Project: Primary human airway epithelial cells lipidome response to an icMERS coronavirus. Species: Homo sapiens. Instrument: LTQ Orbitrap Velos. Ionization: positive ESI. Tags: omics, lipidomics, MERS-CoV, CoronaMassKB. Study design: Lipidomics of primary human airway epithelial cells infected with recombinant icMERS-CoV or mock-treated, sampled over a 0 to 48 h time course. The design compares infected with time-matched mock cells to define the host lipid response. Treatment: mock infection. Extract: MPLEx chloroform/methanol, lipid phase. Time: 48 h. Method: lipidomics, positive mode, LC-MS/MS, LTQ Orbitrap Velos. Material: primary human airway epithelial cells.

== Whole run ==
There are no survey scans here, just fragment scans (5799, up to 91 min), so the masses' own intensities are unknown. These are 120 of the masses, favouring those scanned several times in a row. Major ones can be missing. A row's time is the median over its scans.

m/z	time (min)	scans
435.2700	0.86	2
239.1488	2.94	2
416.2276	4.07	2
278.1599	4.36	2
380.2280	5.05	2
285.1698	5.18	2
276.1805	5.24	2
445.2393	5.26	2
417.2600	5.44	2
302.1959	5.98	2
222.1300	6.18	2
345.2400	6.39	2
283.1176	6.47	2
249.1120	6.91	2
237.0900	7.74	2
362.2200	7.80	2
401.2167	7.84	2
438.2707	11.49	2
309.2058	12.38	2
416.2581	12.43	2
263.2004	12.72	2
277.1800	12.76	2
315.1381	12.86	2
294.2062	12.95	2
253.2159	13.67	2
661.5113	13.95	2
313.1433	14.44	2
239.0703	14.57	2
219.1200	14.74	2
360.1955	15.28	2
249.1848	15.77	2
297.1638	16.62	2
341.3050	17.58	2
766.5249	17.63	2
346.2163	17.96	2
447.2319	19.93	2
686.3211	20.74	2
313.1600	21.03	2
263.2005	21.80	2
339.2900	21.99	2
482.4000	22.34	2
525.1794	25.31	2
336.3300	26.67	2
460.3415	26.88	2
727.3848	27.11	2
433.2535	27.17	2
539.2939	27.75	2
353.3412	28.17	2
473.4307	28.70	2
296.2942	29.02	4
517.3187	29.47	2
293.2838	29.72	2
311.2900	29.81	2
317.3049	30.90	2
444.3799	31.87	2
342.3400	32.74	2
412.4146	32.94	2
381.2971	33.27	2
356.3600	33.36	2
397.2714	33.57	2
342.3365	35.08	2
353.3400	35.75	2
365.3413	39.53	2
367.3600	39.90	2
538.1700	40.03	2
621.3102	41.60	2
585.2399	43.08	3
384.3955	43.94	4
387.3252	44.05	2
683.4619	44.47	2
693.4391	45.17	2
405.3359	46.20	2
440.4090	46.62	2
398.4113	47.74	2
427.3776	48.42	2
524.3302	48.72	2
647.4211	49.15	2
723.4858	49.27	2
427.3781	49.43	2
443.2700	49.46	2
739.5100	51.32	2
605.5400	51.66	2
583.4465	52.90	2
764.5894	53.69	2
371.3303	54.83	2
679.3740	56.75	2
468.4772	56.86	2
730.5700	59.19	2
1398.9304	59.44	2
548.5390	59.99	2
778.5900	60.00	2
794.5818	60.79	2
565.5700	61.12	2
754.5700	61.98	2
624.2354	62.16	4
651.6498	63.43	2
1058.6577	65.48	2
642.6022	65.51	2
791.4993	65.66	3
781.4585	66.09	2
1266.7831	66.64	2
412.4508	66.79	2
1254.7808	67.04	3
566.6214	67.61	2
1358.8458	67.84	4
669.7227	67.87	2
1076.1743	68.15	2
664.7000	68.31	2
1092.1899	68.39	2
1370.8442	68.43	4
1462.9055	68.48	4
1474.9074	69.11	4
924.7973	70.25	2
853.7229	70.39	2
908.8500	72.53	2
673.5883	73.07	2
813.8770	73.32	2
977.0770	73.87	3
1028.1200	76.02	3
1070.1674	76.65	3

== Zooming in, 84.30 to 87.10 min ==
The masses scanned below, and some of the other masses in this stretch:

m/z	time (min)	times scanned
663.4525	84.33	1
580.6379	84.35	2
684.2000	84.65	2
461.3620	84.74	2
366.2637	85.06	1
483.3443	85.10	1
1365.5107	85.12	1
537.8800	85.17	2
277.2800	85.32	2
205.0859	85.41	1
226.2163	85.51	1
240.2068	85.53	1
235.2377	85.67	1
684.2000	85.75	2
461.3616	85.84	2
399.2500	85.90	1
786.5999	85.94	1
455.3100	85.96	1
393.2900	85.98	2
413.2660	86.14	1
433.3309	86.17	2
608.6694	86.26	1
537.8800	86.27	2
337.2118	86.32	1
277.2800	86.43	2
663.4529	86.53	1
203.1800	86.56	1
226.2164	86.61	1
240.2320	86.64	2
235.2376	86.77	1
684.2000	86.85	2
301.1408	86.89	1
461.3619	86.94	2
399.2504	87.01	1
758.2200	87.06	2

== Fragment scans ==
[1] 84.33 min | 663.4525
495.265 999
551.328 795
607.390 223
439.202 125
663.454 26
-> Putatively Tris(2,4-di-tert-butylphenyl)phosphate (C42H63O4P, [M+H]+): CC(C)(C)c1ccc(OP(=O)(Oc2ccc(C(C)(C)C)cc2C(C)(C)C)Oc2ccc(C(C)(C)C)cc2C(C)(C)C)c(C(C)(C)C)c1.
Assigned peaks:
- 439.202 = C26H32O4P+
- 495.265 = C30H40O4P+ (loss of C12H24)
- 551.328 = C34H48O4P+ (loss of C8H16)
- 607.390 = C38H56O4P+ (loss of C4H8)
- 663.454 = C42H64O4P+ precursor

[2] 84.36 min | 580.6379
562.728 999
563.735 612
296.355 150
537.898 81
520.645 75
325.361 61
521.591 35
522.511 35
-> Likely inorganic or metal-containing ion.

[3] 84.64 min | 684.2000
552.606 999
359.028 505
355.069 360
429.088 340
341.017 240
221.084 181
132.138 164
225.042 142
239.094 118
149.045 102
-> Likely siloxane background ion.

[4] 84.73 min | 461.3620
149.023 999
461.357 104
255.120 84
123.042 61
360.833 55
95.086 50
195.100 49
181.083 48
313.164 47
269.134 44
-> C29H49O4+; most likely C29H48O4 as [M+H]+. No structure assigned. This scan alone may not settle the call.
Assigned peaks:
- 95.086 = C7H11+
- 149.023 = C8H5O3+
- 195.100 = C11H15O3+
- 461.357 = C29H49O4+ precursor

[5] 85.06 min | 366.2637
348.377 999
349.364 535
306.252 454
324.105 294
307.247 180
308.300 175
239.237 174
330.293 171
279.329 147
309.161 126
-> Best ion formula, uncertain: C21H36NO4+. Some main peaks are unassigned, so the spectrum may be mixed.

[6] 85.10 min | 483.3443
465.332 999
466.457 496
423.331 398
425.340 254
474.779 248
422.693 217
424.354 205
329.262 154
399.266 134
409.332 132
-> Composition C29H48NaO4+; not identified further. Another ion of the same compound would help confirm this.

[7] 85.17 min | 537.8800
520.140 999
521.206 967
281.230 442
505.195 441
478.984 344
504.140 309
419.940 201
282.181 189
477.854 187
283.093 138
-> Likely inorganic or metal-containing ion. This scan alone may not settle the call.

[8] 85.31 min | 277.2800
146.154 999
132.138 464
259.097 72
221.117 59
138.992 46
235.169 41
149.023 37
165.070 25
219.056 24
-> No formula scored well. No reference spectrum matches.

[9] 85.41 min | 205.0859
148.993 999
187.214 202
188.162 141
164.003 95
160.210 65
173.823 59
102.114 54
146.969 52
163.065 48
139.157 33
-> Best ion formula, uncertain: C12H13O3+. This scan alone may not settle the call. Some main peaks are unassigned, so the spectrum may be mixed.

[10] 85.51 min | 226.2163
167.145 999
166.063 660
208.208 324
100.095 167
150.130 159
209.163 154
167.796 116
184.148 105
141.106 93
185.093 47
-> Best ion formula, uncertain: C14H28NO+. Some main peaks are unassigned, so the spectrum may be mixed.

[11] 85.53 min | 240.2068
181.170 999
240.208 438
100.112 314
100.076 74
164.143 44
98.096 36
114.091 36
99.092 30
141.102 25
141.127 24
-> Level 4: C13H25N3O | [M+H]+.
Assigned peaks:
- 100.076 = C5H10NO+ (loss of C8H16N2)
- 100.112 = C6H14N+ (loss of C7H12N2O)
- 164.143 = C11H18N+ (loss of C2H8N2O)
- 181.170 = C11H21N2+ (loss of C2H5NO)
- 240.208 = C13H26N3O+ precursor

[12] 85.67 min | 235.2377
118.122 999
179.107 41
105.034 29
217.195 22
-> Composition C12H31N2O2+; not identified further.
Assigned peaks:
- 118.122 = C6H16NO+ (loss of C6H15NO)

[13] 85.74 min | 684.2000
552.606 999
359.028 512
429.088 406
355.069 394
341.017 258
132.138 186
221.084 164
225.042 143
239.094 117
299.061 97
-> Likely siloxane background ion.

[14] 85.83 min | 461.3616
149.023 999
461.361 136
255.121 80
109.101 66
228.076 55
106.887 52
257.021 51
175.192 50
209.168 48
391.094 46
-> Best ion formula, uncertain: C29H49O4+. Likely class: Benzene and substituted derivatives.
Possible structures for C29H48O4 [M+H]+ (probability):
- 1-O-decyl 2-O-undecyl benzene-1,2-dicarboxylate, CCCCCCCCCCCOC(=O)c1ccccc1C(=O)OCCCCCCCCCC (16%)
- 1-O-decyl 2-O-(9-methyldecyl) benzene-1,2-dicarboxylate, CCCCCCCCCCOC(=O)c1ccccc1C(=O)OCCCCCCCCC(C)C (7%)
- 2-O-(8-methylnonyl) 1-O-undecyl benzene-1,2-dicarboxylate, CCCCCCCCCCCOC(=O)c1ccccc1C(=O)OCCCCCCCC(C)C (5%)
- 1-O-hexadecyl 2-O-(3-methylbutyl) benzene-1,2-dicarboxylate, CCCCCCCCCCCCCCCCOC(=O)c1ccccc1C(=O)OCCC(C)C (4%)
- 2-O-hexan-3-yl 1-O-pentadecyl benzene-1,2-dicarboxylate, CCCCCCCCCCCCCCCOC(=O)c1ccccc1C(=O)OC(CC)CCC (4%)
- other (64%)
Assigned peaks:
- 109.101 = C8H13+
- 149.023 = C8H5O3+
- 461.361 = C29H49O4+ precursor

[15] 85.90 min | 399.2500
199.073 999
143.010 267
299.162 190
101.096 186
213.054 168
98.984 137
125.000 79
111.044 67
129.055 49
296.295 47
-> [M+H]+ of C18H39O7P; probably Tri(butoxyethyl)phosphate, CCCCOCCOP(=O)(OCCOCCCC)OCCOCCCC or a near isomer.
Possible structures for C18H39O7P [M+H]+ (probability):
- Tri(butoxyethyl)phosphate, CCCCOCCOP(=O)(OCCOCCCC)OCCOCCCC (45%)
- other (55%)
Assigned peaks:
- 98.984 = H4O4P+
- 101.096 = C6H13O+
- 111.044 = C6H7O2+
- 125.000 = C2H6O4P+
- 129.055 = C6H9O3+
- 143.010 = C2H8O5P+
- 199.073 = C6H16O5P+
- 299.162 = C12H28O6P+ (loss of C6H12O)

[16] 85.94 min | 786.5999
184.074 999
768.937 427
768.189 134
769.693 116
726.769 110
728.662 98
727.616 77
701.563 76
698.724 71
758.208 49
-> Level 3: PC 36:2 | C44H84NO8P | [M+H]+.

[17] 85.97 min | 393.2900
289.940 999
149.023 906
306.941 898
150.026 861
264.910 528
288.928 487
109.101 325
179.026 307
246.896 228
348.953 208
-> Small ions: 109.101 C8H13+. No formula scored well. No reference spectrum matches.

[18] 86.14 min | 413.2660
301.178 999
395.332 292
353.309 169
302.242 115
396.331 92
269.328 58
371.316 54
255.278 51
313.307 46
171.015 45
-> Best ion formula, uncertain: C24H38NaO4+.
Assigned peaks:
- 301.178 = C17H26NaO3+ (loss of C7H12O)

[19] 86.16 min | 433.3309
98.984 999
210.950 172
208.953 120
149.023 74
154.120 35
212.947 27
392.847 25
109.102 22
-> Best ion formula, uncertain: C27H45O4+. This scan alone may not settle the call. Some main peaks are unassigned, so the spectrum may be mixed.

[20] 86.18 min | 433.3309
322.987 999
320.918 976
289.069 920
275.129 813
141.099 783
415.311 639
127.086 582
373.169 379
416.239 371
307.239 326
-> Composition C27H45O4+; not identified further. This scan alone may not settle the call. Some main peaks are unassigned, so the spectrum may be mixed.

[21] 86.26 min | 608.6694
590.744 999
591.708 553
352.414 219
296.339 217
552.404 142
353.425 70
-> Likely inorganic or metal-containing ion.

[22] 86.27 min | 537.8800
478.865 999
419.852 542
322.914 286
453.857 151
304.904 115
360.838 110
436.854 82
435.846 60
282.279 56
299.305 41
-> Likely inorganic or metal-containing ion.

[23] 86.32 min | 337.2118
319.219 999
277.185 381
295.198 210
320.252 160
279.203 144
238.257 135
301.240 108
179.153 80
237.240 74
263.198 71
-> Best ion formula, uncertain: C18H29N2O4+. Some main peaks are unassigned, so the spectrum may be mixed.

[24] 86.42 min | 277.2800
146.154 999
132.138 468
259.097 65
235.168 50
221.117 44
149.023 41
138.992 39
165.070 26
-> No formula scored well. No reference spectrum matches.

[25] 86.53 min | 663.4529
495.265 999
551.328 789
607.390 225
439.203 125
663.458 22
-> Putatively Tris(2,4-di-tert-butylphenyl)phosphate (C42H63O4P, [M+H]+): CC(C)(C)c1ccc(OP(=O)(Oc2ccc(C(C)(C)C)cc2C(C)(C)C)Oc2ccc(C(C)(C)C)cc2C(C)(C)C)c(C(C)(C)C)c1.
Assigned peaks:
- 439.203 = C26H32O4P+
- 495.265 = C30H40O4P+ (loss of C12H24)
- 551.328 = C34H48O4P+ (loss of C8H16)
- 607.390 = C38H56O4P+ (loss of C4H8)
- 663.458 = C42H64O4P+ precursor

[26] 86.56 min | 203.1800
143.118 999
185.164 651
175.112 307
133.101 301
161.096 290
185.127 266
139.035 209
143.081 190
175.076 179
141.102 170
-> Small ions: 133.101 C10H13+. No formula scored well. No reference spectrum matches.

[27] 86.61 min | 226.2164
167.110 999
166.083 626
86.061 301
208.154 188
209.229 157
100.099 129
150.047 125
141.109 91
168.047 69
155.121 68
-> Best ion formula, uncertain: C14H28NO+. Some main peaks are unassigned, so the spectrum may be mixed.

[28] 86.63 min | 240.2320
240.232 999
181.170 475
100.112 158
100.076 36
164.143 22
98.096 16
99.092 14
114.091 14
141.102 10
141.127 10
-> Best ion formula, uncertain: C15H30NO+.

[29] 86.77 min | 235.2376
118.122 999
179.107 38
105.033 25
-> Composition C12H31N2O2+; not identified further.
Assigned peaks:
- 118.122 = C6H16NO+ (loss of C6H15NO)

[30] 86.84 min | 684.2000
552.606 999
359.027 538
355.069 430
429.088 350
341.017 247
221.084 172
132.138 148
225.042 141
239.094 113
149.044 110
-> Likely siloxane background ion.

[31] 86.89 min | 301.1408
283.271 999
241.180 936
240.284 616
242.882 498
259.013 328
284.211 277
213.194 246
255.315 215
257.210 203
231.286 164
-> Best ion formula, uncertain: C16H22NaO4+. Some main peaks are unassigned, so the spectrum may be mixed.

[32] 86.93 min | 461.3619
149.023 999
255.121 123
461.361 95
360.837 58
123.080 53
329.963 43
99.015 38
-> Best ion formula, uncertain: C29H49O4+. This scan alone may not settle the call.
Possible structures for C29H48O4 [M+H]+ (probability):
- 1-O-decyl 2-O-undecyl benzene-1,2-dicarboxylate, CCCCCCCCCCCOC(=O)c1ccccc1C(=O)OCCCCCCCCCC (10%)
- 1-O-decyl 2-O-(9-methyldecyl) benzene-1,2-dicarboxylate, CCCCCCCCCCOC(=O)c1ccccc1C(=O)OCCCCCCCCC(C)C (4%)
- CCCCCCCCCCCCCCOC(=O)c1ccccc1C(=O)OC(C)CCC(C)C (3%)
- 2-O-(8-methylnonyl) 1-O-undecyl benzene-1,2-dicarboxylate, CCCCCCCCCCCOC(=O)c1ccccc1C(=O)OCCCCCCCC(C)C (3%)
- other (80%)
Assigned peaks:
- 123.080 = C8H11O+
- 149.023 = C8H5O3+
- 461.361 = C29H49O4+ precursor

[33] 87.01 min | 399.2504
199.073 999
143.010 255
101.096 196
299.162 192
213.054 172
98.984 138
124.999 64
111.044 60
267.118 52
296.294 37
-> [M+H]+ of C18H39O7P. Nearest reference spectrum Tri(butoxyethyl)phosphate, O=P(OCCOCCCC)(OCCOCCCC)OCCOCCCC; the fit is partial, so an isomer is as likely.
Assigned peaks:
- 98.984 = H4O4P+
- 101.096 = C6H13O+
- 124.999 = C2H6O4P+
- 143.010 = C2H8O5P+
- 199.073 = C6H16O5P+
- 299.162 = C12H28O6P+ (loss of C6H12O)

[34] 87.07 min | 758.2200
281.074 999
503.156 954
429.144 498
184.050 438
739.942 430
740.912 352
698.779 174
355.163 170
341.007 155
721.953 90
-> Likely siloxane background ion. This scan alone may not settle the call.

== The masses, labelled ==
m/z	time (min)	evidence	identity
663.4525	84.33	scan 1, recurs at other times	putatively Tris(2,4-di-tert-butylphenyl)phosphate, C42H63O4P [M+H]+, usually a lab contaminant (perhaps background, or a peak's tail)
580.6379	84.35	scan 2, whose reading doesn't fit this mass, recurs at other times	unknown (perhaps background, or a peak's tail)
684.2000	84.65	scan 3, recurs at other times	probably a siloxane background ion (perhaps background, or a peak's tail)
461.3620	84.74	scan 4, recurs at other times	probably C29H48O4 [M+H]+ (perhaps background, or a peak's tail)
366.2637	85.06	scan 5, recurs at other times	tentatively C21H36NO4+ (the spectrum may be mixed) (perhaps background, or a peak's tail)
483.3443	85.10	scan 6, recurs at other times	probably C29H48NaO4+ (perhaps background, or a peak's tail)
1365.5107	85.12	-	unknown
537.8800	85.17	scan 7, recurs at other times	probably an inorganic or metal-containing ion (perhaps background, or a peak's tail)
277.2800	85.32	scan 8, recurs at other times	unknown (perhaps background, or a peak's tail)
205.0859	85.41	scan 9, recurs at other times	tentatively C12H13O3+ (the spectrum may be mixed) (perhaps background, or a peak's tail)
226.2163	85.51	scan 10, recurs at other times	tentatively C14H28NO+ (the spectrum may be mixed) (perhaps background, or a peak's tail)
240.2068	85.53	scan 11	probably C13H25N3O [M+H]+
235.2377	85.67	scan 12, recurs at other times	C12H31N2O2+ (perhaps background, or a peak's tail)
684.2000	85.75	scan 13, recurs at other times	probably a siloxane background ion (perhaps background, or a peak's tail)
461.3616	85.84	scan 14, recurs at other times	tentatively C29H49O4+ (perhaps background, or a peak's tail)
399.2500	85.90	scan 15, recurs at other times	likely Tri(butoxyethyl)phosphate or an isomer, C18H39O7P [M+H]+, usually a lab contaminant (perhaps background, or a peak's tail)
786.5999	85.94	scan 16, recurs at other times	PC 36:2, C44H84NO8P [M+H]+ (perhaps background, or a peak's tail)
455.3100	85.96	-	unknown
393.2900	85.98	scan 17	unknown
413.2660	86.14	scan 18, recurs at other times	tentatively C24H38NaO4+ (perhaps background, or a peak's tail)
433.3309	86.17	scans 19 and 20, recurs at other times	tentatively C27H45O4+ (the spectrum may be mixed) (perhaps background, or a peak's tail)
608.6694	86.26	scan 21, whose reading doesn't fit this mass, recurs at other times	unknown (perhaps background, or a peak's tail)
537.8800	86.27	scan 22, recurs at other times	probably an inorganic or metal-containing ion (perhaps background, or a peak's tail)
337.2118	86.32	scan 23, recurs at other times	tentatively C18H29N2O4+ (the spectrum may be mixed) (perhaps background, or a peak's tail)
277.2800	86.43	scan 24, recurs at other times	unknown (perhaps background, or a peak's tail)
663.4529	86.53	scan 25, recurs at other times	putatively Tris(2,4-di-tert-butylphenyl)phosphate, C42H63O4P [M+H]+, usually a lab contaminant (perhaps background, or a peak's tail)
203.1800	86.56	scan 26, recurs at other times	unknown (perhaps background, or a peak's tail)
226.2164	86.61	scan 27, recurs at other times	tentatively C14H28NO+ (the spectrum may be mixed) (perhaps background, or a peak's tail)
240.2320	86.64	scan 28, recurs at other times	tentatively C15H30NO+ (perhaps background, or a peak's tail)
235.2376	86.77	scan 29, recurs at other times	C12H31N2O2+ (perhaps background, or a peak's tail)
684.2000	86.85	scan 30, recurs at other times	probably a siloxane background ion (perhaps background, or a peak's tail)
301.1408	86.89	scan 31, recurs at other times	tentatively C16H22NaO4+ (the spectrum may be mixed) (perhaps background, or a peak's tail)
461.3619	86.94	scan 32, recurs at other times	tentatively C29H49O4+ (perhaps background, or a peak's tail)
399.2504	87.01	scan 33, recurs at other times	tentatively Tri(butoxyethyl)phosphate or an isomer, C18H39O7P [M+H]+, usually a lab contaminant (perhaps background, or a peak's tail)
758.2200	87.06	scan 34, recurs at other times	probably a siloxane background ion (perhaps background, or a peak's tail)